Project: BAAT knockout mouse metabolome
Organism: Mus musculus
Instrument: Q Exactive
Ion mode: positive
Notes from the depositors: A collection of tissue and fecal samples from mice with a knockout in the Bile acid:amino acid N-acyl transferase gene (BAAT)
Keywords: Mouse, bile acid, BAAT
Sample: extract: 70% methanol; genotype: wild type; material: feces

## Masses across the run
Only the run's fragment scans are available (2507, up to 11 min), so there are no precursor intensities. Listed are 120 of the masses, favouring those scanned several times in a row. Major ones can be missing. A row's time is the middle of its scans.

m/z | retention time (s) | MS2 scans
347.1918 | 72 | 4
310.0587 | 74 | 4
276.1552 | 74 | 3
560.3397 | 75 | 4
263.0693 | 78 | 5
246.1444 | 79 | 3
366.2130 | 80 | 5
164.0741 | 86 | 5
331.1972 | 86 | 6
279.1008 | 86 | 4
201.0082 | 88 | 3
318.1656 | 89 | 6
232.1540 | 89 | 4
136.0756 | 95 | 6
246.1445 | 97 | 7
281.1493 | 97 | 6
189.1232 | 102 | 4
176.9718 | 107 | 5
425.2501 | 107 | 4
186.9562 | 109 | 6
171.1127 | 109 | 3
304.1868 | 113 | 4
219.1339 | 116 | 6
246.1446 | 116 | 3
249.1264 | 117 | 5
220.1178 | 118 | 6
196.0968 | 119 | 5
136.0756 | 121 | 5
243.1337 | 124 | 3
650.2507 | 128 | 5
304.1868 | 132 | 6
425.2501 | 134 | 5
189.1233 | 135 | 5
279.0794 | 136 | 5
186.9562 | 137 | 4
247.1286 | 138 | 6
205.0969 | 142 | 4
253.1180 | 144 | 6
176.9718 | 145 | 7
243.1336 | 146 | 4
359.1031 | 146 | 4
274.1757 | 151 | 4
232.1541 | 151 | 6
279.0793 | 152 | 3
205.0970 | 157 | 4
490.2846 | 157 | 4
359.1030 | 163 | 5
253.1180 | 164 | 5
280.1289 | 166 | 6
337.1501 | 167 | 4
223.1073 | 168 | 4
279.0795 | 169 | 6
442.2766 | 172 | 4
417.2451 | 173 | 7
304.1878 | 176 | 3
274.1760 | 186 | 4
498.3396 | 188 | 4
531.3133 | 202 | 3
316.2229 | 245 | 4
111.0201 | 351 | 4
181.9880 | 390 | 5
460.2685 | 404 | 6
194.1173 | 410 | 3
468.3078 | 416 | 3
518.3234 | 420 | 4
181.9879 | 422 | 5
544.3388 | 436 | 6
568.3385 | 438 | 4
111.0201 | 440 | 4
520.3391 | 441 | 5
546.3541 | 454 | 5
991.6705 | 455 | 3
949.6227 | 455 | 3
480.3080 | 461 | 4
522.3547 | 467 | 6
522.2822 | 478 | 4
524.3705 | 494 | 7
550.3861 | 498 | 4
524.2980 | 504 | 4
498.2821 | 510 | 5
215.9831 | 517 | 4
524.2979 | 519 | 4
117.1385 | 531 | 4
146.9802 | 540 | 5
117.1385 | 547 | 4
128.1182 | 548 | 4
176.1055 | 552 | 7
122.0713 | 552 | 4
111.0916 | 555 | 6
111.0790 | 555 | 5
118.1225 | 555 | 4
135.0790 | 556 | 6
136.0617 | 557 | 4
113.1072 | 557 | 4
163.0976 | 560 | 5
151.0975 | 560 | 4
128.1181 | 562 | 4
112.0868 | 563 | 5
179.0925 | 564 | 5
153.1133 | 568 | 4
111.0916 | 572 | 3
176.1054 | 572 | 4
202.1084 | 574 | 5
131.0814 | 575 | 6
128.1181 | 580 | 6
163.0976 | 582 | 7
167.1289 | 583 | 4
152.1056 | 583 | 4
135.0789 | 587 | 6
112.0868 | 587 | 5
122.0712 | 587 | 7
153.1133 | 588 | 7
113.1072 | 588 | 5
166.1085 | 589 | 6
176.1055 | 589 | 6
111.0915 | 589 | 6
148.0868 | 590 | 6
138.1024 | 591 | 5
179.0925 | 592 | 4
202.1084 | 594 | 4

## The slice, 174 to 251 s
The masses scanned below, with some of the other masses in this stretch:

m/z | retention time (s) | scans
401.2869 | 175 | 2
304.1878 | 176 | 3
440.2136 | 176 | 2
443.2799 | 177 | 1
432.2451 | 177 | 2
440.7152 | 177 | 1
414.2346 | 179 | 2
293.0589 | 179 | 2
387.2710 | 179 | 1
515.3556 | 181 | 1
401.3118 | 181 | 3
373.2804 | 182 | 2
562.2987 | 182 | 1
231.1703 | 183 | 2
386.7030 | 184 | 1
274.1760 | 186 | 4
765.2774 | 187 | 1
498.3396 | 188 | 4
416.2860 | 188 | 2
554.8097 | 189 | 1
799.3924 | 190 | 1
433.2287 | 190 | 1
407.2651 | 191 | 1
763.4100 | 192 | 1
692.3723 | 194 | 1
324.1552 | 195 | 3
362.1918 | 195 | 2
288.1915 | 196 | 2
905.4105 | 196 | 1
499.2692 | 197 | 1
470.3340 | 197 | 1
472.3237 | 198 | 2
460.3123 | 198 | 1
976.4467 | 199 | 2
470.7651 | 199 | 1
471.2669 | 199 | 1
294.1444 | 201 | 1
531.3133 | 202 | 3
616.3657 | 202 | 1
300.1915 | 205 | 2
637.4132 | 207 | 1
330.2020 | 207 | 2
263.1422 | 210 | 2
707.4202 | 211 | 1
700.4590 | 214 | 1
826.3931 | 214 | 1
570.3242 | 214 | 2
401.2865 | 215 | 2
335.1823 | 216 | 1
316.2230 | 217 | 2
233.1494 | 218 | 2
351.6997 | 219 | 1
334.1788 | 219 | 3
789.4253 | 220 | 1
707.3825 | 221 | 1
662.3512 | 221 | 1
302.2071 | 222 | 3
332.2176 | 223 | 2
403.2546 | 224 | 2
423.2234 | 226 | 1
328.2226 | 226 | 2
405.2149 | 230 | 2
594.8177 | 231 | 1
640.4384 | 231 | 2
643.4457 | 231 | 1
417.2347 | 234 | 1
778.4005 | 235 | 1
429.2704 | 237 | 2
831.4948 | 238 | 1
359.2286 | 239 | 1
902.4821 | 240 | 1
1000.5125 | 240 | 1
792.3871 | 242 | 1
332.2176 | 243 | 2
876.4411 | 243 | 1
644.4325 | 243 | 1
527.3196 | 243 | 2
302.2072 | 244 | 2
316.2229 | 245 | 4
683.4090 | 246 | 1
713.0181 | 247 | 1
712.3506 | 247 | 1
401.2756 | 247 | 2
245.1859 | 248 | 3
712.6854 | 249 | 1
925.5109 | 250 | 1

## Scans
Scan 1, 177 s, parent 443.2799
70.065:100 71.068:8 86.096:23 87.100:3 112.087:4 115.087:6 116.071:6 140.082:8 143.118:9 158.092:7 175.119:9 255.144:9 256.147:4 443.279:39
Ion C19H36N7O5+, likely [M+H]+ of C19H35N7O5; structure open. The selected precursor is its M+1 isotope peak. Confidence 0.81.

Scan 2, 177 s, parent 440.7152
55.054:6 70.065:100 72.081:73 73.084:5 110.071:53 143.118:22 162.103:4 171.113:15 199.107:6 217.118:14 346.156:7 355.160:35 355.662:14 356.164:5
By mass alone: 171.113 C8H15N2O2+, 143.118 C7H15N2O+, 110.071 C5H8N3+, 72.081 C4H10N+, 70.065 C4H8N+, 55.054 C4H7+. No confident formula. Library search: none.

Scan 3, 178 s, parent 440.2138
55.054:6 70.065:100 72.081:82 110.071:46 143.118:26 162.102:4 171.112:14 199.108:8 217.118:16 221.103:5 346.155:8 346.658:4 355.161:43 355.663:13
By mass alone: 171.112 C8H15N2O2+, 143.118 C7H15N2O+, 110.071 C5H8N3+, 72.081 C4H10N+, 70.065 C4H8N+, 55.054 C4H7+. Ranked ion formulas (unconfirmed): C19H30N5O7+, score 0.18. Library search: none.

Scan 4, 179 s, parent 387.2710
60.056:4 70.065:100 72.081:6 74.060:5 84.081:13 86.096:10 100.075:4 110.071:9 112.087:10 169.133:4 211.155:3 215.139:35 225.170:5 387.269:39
Ion C17H35N6O4+, likely [M+H]+ of C17H34N6O4; structure open. Confidence 0.92. Class: Polypeptides. A better scan would help confirm this.
Chance of each structure for C17H34N6O4 [M+H]+:
  Arg-Val-Ile, CCC(C)C(NC(=O)C(NC(=O)C(N)CCCN=C(N)N)C(C)C)C(=O)O 15%
  Arg-Val-Leu, CC(C)CC(NC(=O)C(NC(=O)C(N)CCCN=C(N)N)C(C)C)C(=O)O 9%
  none of these 76%
Peak formulas, by exact mass:
  70.065: C4H8N+
  72.081: C4H10N+
  74.060: C3H8NO+
  84.081: C5H10N+
  86.096: C5H12N+
  100.075: C5H10NO+
  110.071: C5H8N3+
  112.087: C5H10N3+
  215.139: C10H19N2O3+
  225.170: C11H21N4O+
  387.269: C17H35N6O4+ (precursor)

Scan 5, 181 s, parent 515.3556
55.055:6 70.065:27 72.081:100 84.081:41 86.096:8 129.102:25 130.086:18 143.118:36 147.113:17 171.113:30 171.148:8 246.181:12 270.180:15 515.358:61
By mass alone: 171.113 C8H15N2O2+, 147.113 C6H15N2O2+, 143.118 C7H15N2O+, 130.086 C6H12NO2+, 129.102 C6H13N2O+, 86.096 C5H12N+, 84.081 C5H10N+, 72.081 C4H10N+, 70.065 C4H8N+, 55.055 C4H7+. No confident formula. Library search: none.

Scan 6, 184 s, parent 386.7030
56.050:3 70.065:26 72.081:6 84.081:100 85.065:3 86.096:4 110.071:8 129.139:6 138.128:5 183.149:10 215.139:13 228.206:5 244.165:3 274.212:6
By mass alone: 138.128 C9H16N+, 129.139 C7H17N2+, 110.071 C5H8N3+, 84.081 C5H10N+, 72.081 C4H10N+, 70.065 C4H8N+. No confident formula. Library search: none.

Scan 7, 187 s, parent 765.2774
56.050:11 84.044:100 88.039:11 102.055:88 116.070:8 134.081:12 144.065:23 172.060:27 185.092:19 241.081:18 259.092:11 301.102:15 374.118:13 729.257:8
By mass alone: 172.060 C7H10NO4+, 144.065 C6H10NO3+, 134.081 C5H12NO3+, 116.070 C5H10NO2+, 102.055 C4H8NO2+, 88.039 C3H6NO2+, 84.044 C4H6NO+, 56.050 C3H6N+. No confident formula. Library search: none.

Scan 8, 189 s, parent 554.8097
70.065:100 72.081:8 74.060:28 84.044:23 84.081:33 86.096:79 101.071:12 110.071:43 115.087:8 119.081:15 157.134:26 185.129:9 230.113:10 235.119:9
By mass alone: 119.081 C4H11N2O2+, 115.087 C5H11N2O+, 110.071 C5H8N3+, 101.071 C4H9N2O+, 86.096 C5H12N+, 84.081 C5H10N+, 84.044 C4H6NO+, 74.060 C3H8NO+, 72.081 C4H10N+, 70.065 C4H8N+. No confident formula. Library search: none.

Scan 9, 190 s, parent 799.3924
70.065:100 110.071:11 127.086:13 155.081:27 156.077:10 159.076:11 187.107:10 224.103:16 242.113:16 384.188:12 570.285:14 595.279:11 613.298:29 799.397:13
By mass alone: 159.076 C6H11N2O3+, 156.077 C6H10N3O2+, 155.081 C7H11N2O2+, 127.086 C6H11N2O+, 110.071 C5H8N3+, 70.065 C4H8N+. No confident formula. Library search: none.

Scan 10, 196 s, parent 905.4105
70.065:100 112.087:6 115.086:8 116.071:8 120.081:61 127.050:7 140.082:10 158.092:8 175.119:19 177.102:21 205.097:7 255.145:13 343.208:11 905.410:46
By mass alone: 158.092 C6H12N3O2+, 140.082 C6H10N3O+, 127.050 C5H7N2O2+, 120.081 C8H10N+, 116.071 C5H10NO2+, 115.086 C5H11N2O+, 112.087 C5H10N3+, 70.065 C4H8N+. No confident formula. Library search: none.

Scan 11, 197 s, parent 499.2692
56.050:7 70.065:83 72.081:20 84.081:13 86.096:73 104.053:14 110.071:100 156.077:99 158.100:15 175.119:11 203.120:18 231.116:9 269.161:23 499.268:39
Best ion formula, uncertain: C22H39N6O5S+. Confidence 0.56.
Peak formulas, by exact mass:
  56.050: C3H6N+
  70.065: C4H8N+
  72.081: C4H10N+
  84.081: C5H10N+
  86.096: C5H12N+
  104.053: C4H10NS+
  110.071: C5H8N3+
  156.077: C6H10N3O2+
  158.100: C8H16NS+
  175.119: C6H15N4O2+
  203.120: C9H19N2OS+
  269.161: C12H21N4O3+
  499.268: C22H39N6O5S+ (precursor)

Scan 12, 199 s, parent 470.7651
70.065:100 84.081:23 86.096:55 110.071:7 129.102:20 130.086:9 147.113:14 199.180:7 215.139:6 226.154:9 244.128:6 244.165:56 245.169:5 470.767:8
By mass alone: 147.113 C6H15N2O2+, 130.086 C6H12NO2+, 129.102 C6H13N2O+, 110.071 C5H8N3+, 86.096 C5H12N+, 84.081 C5H10N+, 70.065 C4H8N+. No confident formula. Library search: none.

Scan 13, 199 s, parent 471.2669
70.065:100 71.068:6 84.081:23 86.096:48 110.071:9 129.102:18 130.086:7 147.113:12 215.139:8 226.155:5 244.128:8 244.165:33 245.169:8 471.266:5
By mass alone: 147.113 C6H15N2O2+, 130.086 C6H12NO2+, 129.102 C6H13N2O+, 110.071 C5H8N3+, 86.096 C5H12N+, 84.081 C5H10N+, 70.065 C4H8N+. No confident formula. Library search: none.

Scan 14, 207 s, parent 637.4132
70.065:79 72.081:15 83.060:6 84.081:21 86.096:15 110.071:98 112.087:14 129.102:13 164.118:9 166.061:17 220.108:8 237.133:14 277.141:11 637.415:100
Ion C29H53N10O6+, likely [M+H]+ of C29H52N10O6; structure open. Confidence 0.76.
Peak formulas, by exact mass:
  70.065: C4H8N+
  72.081: C4H10N+
  83.060: C4H7N2+
  84.081: C5H10N+
  86.096: C5H12N+
  110.071: C5H8N3+
  112.087: C5H10N3+
  129.102: C6H13N2O+
  164.118: C9H14N3+
  166.061: C7H8N3O2+
  220.108: C11H14N3O2+
  277.141: C12H17N6O2+
  637.415: C29H53N10O6+ (precursor)

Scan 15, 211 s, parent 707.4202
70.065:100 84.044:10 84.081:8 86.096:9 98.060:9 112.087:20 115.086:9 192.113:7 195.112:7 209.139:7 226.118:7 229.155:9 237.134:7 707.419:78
By mass alone: 115.086 C5H11N2O+, 112.087 C5H10N3+, 98.060 C5H8NO+, 86.096 C5H12N+, 84.081 C5H10N+, 84.044 C4H6NO+, 70.065 C4H8N+. No confident formula. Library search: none.

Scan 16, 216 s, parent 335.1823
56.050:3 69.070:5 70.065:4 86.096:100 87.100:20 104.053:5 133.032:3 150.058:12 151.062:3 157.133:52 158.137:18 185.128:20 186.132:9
Ion C14H28N3O4S+, likely [M+H]+ of C14H27N3O4S; structure open. The selected precursor is its M+1 isotope peak. Confidence 0.85.

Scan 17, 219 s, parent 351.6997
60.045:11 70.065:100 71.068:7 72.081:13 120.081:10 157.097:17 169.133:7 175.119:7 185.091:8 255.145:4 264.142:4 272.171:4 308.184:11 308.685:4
By mass alone: 120.081 C8H10N+, 72.081 C4H10N+, 70.065 C4H8N+, 60.045 C2H6NO+. No confident formula. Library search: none.

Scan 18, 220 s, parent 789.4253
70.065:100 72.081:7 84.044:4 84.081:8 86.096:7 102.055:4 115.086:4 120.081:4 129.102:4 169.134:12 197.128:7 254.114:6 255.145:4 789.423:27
By mass alone: 169.134 C9H17N2O+, 86.096 C5H12N+, 84.081 C5H10N+, 72.081 C4H10N+, 70.065 C4H8N+. No confident formula. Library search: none.

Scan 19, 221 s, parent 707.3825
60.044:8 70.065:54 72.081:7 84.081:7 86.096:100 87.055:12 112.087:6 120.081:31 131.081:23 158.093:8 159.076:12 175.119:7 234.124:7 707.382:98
By mass alone: 159.076 C6H11N2O3+, 158.093 C6H12N3O2+, 131.081 C5H11N2O2+, 120.081 C8H10N+, 112.087 C5H10N3+, 87.055 C3H7N2O+, 86.096 C5H12N+, 84.081 C5H10N+, 72.081 C4H10N+, 70.065 C4H8N+, 60.044 C2H6NO+. No confident formula. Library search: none.

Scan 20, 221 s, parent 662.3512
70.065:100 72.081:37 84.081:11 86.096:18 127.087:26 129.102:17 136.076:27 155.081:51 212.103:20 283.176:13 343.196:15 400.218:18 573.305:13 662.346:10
By mass alone: 155.081 C7H11N2O2+, 136.076 C8H10NO+, 129.102 C6H13N2O+, 127.087 C6H11N2O+, 86.096 C5H12N+, 84.081 C5H10N+, 72.081 C4H10N+, 70.065 C4H8N+. No confident formula. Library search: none.

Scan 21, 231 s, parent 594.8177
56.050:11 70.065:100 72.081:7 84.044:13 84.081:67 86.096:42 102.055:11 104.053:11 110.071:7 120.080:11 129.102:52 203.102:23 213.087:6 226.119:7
By mass alone: 129.102 C6H13N2O+, 120.080 C8H10N+, 110.071 C5H8N3+, 102.055 C4H8NO2+, 86.096 C5H12N+, 84.081 C5H10N+, 84.044 C4H6NO+, 72.081 C4H10N+, 70.065 C4H8N+, 56.050 C3H6N+. No confident formula. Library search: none.

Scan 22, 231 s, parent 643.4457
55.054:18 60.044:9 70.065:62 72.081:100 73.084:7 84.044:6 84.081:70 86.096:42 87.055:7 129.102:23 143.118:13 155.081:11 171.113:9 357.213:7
By mass alone: 171.113 C8H15N2O2+, 155.081 C7H11N2O2+, 143.118 C7H15N2O+, 129.102 C6H13N2O+, 87.055 C3H7N2O+, 86.096 C5H12N+, 84.081 C5H10N+, 84.044 C4H6NO+, 72.081 C4H10N+, 70.065 C4H8N+, 60.044 C2H6NO+, 55.054 C4H7+. Ranked ion formulas (unconfirmed): C41H59N2O4+, score 0.44. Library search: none.

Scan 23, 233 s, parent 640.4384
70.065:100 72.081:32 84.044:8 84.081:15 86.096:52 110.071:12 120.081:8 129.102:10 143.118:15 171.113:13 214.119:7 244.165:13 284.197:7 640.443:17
Ion C31H58N7O7+, likely [M+H]+ of C31H57N7O7; structure open. Confidence 0.88.
Peak formulas, by exact mass:
  70.065: C4H8N+
  72.081: C4H10N+
  84.044: C4H6NO+
  84.081: C5H10N+
  86.096: C5H12N+
  110.071: C5H8N3+
  120.081: C8H10N+
  129.102: C6H13N2O+
  143.118: C7H15N2O+
  171.113: C8H15N2O2+
  214.119: C9H16N3O3+
  244.165: C11H22N3O3+
  284.197: C14H26N3O3+
  640.443: C31H58N7O7+ (precursor)

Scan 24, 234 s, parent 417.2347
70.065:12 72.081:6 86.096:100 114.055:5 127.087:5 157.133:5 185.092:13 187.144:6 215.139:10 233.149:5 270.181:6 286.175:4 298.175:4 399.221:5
Ion C18H33N4O7+, likely [M+H]+ of C18H32N4O7; structure open. A better scan would help confirm this. Confidence 0.91.
Peak formulas, by exact mass:
  70.065: C4H8N+
  72.081: C4H10N+
  86.096: C5H12N+
  114.055: C5H8NO2+
  127.087: C6H11N2O+
  157.133: C8H17N2O+
  185.092: C8H13N2O3+
  187.144: C9H19N2O2+
  215.139: C10H19N2O3+
  233.149: C10H21N2O4+
  270.181: C13H24N3O3+
  286.175: C13H24N3O4+
  298.175: C14H24N3O4+

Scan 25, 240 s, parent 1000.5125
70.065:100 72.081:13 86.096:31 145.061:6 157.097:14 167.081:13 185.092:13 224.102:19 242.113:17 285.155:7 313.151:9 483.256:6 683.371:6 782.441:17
By mass alone: 167.081 C8H11N2O2+, 157.097 C7H13N2O2+, 145.061 C5H9N2O3+, 86.096 C5H12N+, 72.081 C4H10N+, 70.065 C4H8N+. No confident formula. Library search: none.

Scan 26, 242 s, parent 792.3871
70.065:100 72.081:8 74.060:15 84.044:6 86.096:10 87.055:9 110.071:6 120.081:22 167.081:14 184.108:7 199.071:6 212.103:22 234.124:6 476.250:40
Best ion formula, uncertain: C35H54N9O12+. Confidence 0.65.
Peak formulas, by exact mass:
  70.065: C4H8N+
  72.081: C4H10N+
  74.060: C3H8NO+
  84.044: C4H6NO+
  86.096: C5H12N+
  87.055: C3H7N2O+
  110.071: C5H8N3+
  120.081: C8H10N+
  167.081: C8H11N2O2+
  184.108: C8H14N3O2+
  199.071: C8H11N2O4+
  212.103: C9H14N3O3+
  234.124: C12H16N3O2+

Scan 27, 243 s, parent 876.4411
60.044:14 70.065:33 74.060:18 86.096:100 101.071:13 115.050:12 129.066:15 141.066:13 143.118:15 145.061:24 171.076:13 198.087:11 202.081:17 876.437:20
By mass alone: 171.076 C7H11N2O3+, 145.061 C5H9N2O3+, 143.118 C7H15N2O+, 141.066 C6H9N2O2+, 129.066 C5H9N2O2+, 115.050 C4H7N2O2+, 101.071 C4H9N2O+, 86.096 C5H12N+, 74.060 C3H8NO+, 70.065 C4H8N+, 60.044 C2H6NO+. No confident formula. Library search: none.

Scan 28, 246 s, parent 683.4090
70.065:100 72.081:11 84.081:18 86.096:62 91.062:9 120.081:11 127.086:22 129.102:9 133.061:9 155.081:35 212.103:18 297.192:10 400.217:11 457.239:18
Best ion formula, uncertain: C31H55N8O9+. This ion alone may not settle the call. Confidence 0.63.
Peak formulas, by exact mass:
  70.065: C4H8N+
  72.081: C4H10N+
  84.081: C5H10N+
  86.096: C5H12N+
  120.081: C8H10N+
  127.086: C6H11N2O+
  129.102: C6H13N2O+
  133.061: C4H9N2O3+
  155.081: C7H11N2O2+
  212.103: C9H14N3O3+
  297.192: C14H25N4O3+
  457.239: C19H33N6O7+

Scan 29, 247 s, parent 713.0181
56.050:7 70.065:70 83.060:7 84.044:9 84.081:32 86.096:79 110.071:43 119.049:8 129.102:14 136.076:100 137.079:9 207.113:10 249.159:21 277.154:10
By mass alone: 136.076 C8H10NO+, 129.102 C6H13N2O+, 110.071 C5H8N3+, 86.096 C5H12N+, 84.081 C5H10N+, 84.044 C4H6NO+, 83.060 C4H7N2+, 70.065 C4H8N+, 56.050 C3H6N+. No confident formula. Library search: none.

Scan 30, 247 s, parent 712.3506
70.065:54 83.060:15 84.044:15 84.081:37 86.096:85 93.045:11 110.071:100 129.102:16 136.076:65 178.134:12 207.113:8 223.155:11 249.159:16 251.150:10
By mass alone: 136.076 C8H10NO+, 129.102 C6H13N2O+, 110.071 C5H8N3+, 93.045 C5H5N2+, 86.096 C5H12N+, 84.081 C5H10N+, 84.044 C4H6NO+, 83.060 C4H7N2+, 70.065 C4H8N+. No confident formula. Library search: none.

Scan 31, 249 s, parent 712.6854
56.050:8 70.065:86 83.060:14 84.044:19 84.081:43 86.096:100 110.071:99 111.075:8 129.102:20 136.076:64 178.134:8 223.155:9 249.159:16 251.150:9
By mass alone: 136.076 C8H10NO+, 129.102 C6H13N2O+, 110.071 C5H8N3+, 86.096 C5H12N+, 84.081 C5H10N+, 84.044 C4H6NO+, 83.060 C4H7N2+, 70.065 C4H8N+, 56.050 C3H6N+. No confident formula. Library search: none.

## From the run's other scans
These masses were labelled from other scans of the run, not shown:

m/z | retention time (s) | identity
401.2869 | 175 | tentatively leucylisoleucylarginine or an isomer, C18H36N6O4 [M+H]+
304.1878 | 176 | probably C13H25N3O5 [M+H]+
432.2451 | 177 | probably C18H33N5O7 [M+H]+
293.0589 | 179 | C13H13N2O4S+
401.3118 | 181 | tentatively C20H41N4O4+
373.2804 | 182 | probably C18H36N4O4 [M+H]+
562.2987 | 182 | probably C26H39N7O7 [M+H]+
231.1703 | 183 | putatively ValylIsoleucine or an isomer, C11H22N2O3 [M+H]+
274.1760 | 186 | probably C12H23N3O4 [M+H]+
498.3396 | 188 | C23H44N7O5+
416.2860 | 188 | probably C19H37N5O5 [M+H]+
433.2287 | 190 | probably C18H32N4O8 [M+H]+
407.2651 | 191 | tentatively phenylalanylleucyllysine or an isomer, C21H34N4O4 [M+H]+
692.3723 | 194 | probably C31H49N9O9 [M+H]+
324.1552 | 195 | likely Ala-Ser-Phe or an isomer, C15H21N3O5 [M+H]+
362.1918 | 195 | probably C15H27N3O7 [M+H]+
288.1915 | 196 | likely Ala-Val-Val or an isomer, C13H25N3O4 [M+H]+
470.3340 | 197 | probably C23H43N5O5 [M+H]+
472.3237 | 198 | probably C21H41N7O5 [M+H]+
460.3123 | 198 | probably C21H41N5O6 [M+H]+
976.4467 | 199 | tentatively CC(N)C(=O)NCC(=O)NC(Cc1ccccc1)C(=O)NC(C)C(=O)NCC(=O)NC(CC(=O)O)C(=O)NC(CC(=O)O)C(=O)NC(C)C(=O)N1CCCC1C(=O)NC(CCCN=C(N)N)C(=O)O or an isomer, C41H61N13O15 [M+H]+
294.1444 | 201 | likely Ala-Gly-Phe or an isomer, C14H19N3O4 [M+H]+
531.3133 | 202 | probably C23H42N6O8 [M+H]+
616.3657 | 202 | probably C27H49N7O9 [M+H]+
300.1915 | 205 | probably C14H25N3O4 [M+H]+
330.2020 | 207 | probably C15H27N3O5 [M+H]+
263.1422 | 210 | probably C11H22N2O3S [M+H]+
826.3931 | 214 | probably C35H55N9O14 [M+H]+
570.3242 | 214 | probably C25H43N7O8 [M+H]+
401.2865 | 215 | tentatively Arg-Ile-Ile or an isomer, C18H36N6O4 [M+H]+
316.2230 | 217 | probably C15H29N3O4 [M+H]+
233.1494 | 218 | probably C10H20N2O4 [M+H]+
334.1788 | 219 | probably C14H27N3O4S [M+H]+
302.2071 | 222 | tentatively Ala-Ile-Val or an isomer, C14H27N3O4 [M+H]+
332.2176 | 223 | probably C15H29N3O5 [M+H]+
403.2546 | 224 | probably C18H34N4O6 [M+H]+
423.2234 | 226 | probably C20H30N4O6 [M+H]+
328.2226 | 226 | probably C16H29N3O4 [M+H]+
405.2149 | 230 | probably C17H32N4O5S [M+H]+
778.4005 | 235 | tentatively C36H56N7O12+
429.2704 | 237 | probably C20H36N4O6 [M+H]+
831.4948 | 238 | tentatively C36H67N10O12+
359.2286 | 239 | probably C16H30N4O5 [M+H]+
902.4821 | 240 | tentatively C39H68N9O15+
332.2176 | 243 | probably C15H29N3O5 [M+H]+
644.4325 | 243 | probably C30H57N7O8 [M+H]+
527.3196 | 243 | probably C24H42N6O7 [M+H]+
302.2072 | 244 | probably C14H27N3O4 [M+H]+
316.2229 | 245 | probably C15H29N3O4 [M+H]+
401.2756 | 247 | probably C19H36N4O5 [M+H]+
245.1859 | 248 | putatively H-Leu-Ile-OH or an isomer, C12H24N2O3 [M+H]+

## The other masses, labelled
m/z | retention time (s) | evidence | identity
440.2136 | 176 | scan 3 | unlabelled
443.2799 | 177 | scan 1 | perhaps an isotope peak of C19H36N7O5+
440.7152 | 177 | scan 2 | unlabelled
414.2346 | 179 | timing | probably [M+H-H2O]+ of the molecule that gives 432.2451 (C18H33N5O7)
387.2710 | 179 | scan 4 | probably C17H34N6O4 [M+H]+
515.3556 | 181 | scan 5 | unlabelled
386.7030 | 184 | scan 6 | unlabelled
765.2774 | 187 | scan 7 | unlabelled
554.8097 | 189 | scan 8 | unlabelled
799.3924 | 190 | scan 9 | unlabelled
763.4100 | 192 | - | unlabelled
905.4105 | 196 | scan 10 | unlabelled
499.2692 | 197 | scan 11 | tentatively C22H39N6O5S+
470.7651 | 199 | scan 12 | unlabelled
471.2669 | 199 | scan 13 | unlabelled
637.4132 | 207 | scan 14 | probably C29H52N10O6 [M+H]+
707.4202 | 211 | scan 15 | unlabelled
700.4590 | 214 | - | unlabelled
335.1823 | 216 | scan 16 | perhaps an isotope peak of C14H28N3O4S+
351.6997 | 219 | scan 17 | unlabelled
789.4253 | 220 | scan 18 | unlabelled
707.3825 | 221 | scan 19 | unlabelled
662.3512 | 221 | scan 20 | unlabelled
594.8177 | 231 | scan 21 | unlabelled
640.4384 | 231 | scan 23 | probably C31H57N7O7 [M+H]+
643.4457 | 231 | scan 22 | unlabelled
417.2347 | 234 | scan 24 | probably C18H32N4O7 [M+H]+
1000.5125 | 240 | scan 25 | unlabelled
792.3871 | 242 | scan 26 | tentatively C35H54N9O12+
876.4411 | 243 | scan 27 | unlabelled
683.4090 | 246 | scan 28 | tentatively C31H55N8O9+
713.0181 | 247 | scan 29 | unlabelled
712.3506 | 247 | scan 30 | unlabelled
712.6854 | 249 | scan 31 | unlabelled
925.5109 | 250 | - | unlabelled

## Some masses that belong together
- At 177 s, 2 masses probably come from one molecule, C18H33N5O7: 432.2451 [M+H]+ and 414.2346 [M+H-H2O]+.